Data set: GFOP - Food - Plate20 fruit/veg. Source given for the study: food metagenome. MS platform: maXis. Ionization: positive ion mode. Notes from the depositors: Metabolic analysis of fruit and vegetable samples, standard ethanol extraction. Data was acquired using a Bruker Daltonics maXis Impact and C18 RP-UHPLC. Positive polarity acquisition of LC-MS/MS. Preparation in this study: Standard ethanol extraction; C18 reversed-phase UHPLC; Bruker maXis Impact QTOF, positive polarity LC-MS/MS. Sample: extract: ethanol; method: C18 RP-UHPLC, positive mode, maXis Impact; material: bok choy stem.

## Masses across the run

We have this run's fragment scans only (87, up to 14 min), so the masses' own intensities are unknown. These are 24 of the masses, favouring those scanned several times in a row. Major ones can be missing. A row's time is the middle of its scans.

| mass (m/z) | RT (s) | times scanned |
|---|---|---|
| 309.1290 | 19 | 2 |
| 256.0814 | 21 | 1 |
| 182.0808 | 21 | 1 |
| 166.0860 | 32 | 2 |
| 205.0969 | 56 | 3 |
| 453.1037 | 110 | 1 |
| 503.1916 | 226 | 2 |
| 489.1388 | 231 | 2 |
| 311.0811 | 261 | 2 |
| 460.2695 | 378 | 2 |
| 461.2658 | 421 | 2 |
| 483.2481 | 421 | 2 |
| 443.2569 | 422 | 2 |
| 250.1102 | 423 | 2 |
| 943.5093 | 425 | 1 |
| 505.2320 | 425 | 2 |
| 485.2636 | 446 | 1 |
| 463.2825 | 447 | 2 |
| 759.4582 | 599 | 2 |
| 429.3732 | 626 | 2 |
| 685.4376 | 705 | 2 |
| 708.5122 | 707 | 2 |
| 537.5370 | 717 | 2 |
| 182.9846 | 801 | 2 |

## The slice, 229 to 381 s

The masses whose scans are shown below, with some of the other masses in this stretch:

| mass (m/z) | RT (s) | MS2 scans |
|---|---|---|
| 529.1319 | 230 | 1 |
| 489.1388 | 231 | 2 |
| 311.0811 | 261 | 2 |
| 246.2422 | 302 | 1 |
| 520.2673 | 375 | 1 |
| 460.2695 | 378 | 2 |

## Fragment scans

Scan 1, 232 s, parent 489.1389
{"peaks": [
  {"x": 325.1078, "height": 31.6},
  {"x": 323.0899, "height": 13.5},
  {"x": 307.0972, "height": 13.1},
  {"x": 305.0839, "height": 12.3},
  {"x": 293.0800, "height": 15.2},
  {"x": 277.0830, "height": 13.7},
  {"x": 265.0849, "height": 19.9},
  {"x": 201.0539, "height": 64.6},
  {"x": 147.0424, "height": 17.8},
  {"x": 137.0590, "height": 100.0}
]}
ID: Best ion formula, uncertain: C24H25O11+. This scan alone may not settle the call. Estimated probability 0.73.
Assigned peaks:
325.1078 C19H17O5+
323.0899 C19H15O5+
307.0972 C19H15O4+
293.0800 C18H13O4+
265.0849 C17H13O3+
201.0539 C12H9O3+
137.0590 C8H9O2+

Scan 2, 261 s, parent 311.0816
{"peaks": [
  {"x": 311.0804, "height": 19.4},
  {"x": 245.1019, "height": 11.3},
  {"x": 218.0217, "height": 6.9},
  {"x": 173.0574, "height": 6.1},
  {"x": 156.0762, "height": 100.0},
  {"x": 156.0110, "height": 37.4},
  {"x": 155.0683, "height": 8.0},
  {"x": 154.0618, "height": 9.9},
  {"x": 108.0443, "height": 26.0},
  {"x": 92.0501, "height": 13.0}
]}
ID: [M+H]+ of C12H14N4O4S, probably Sulfadimethoxine, COc1cc(NS(=O)(=O)c2ccc(N)cc2)nc(OC)n1. Estimated probability 0.79.
Possible structures for C12H14N4O4S [M+H]+ (probability):
Sulfadimethoxine, COc1cc(NS(=O)(=O)c2ccc(N)cc2)nc(OC)n1 79%
sulphamoprine, COc1cc(OC)nc(NS(=O)(=O)c2ccc(N)cc2)n1 9%
Sulfadoxine, COc1ncnc(NS(=O)(=O)c2ccc(N)cc2)c1OC 5%
other 7%
Assigned peaks:
311.0804 C12H15N4O4S+ (precursor)
245.1019 C12H13N4O2+
218.0217 C6H8N3O4S+ from *S(=O)(=O)Nc1cc(OC)nc(OC)n1
156.0762 C6H10N3O2+ from *Nc1cc(OC)nc(OC)n1
156.0110 C6H6NO2S+ from *S(=O)(=O)c1ccc(N)cc1
154.0618 C6H8N3O2+ from *Nc1cc(OC)nc(OC)n1
108.0443 C6H6NO+
92.0501 C6H6N+ from *c1ccc(N)cc1

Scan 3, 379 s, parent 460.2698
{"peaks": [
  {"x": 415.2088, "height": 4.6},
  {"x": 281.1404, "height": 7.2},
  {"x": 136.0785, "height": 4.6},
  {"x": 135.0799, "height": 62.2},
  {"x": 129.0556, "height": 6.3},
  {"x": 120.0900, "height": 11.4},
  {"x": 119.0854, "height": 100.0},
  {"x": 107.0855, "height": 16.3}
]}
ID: Best ion formula, uncertain: C26H38NO6+. This scan alone may not settle the call. Estimated probability 0.75.
Assigned peaks:
415.2088 C24H31O6+
135.0799 C9H11O+
129.0556 C6H9O3+
119.0854 C9H11+
107.0855 C8H11+

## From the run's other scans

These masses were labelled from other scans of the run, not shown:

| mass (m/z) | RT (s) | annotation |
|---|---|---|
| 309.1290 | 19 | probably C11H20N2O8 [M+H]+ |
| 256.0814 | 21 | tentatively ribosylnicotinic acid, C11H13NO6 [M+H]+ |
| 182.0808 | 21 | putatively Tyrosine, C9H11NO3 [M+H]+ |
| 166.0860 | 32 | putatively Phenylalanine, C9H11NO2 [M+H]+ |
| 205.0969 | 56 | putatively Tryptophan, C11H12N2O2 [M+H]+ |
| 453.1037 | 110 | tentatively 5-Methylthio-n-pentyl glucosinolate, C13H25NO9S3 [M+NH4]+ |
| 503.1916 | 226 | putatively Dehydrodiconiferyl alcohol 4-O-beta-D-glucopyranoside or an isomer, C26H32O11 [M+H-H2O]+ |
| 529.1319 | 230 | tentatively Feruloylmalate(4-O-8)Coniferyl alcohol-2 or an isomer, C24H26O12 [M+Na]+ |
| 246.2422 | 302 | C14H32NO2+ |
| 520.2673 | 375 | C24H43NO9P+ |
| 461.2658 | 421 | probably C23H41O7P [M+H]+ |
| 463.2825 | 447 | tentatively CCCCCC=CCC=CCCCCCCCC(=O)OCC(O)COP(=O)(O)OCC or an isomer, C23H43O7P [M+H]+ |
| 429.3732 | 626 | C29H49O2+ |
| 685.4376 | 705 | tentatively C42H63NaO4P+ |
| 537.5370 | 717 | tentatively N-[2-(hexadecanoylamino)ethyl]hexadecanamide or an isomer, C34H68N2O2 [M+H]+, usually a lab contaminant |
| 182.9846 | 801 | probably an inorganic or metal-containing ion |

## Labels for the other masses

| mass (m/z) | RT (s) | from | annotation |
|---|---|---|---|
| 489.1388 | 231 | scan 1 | tentatively C24H25O11+ |
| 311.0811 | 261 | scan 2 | likely Sulfadimethoxine, C12H14N4O4S [M+H]+, often an added standard |
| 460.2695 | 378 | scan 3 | tentatively C26H38NO6+ |
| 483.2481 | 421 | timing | probably [M+Na]+ of the molecule that gives 461.2658 (C23H41O7P) |
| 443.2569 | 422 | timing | probably [M+H-H2O]+ of the molecule that gives 461.2658 (C23H41O7P) |
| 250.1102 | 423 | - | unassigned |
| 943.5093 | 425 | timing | probably [2M+Na]+ of the molecule that gives 461.2658 (C23H41O7P) |
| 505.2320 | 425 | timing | probably [M+2Na-H]+ of the molecule that gives 461.2658 (C23H41O7P) |
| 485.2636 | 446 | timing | probably [M+Na]+ of the molecule that gives 463.2825 (tentatively CCCCCC=CCC=CCCCCCCCC(=O)OCC(O)COP(=O)(O)OCC or an isomer) |
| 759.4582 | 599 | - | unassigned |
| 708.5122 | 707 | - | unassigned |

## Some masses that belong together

- At 421 s, 5 masses probably come from one molecule, C23H41O7P: 461.2658 [M+H]+, 483.2481 [M+Na]+, 443.2569 [M+H-H2O]+, 505.2320 [M+2Na-H]+ and 943.5093 [2M+Na]+.
- At 447 s, 2 masses probably come from one molecule, tentatively CCCCCC=CCC=CCCCCCCCC(=O)OCC(O)COP(=O)(O)OCC or an isomer (C23H43O7P): 463.2825 [M+H]+ and 485.2636 [M+Na]+.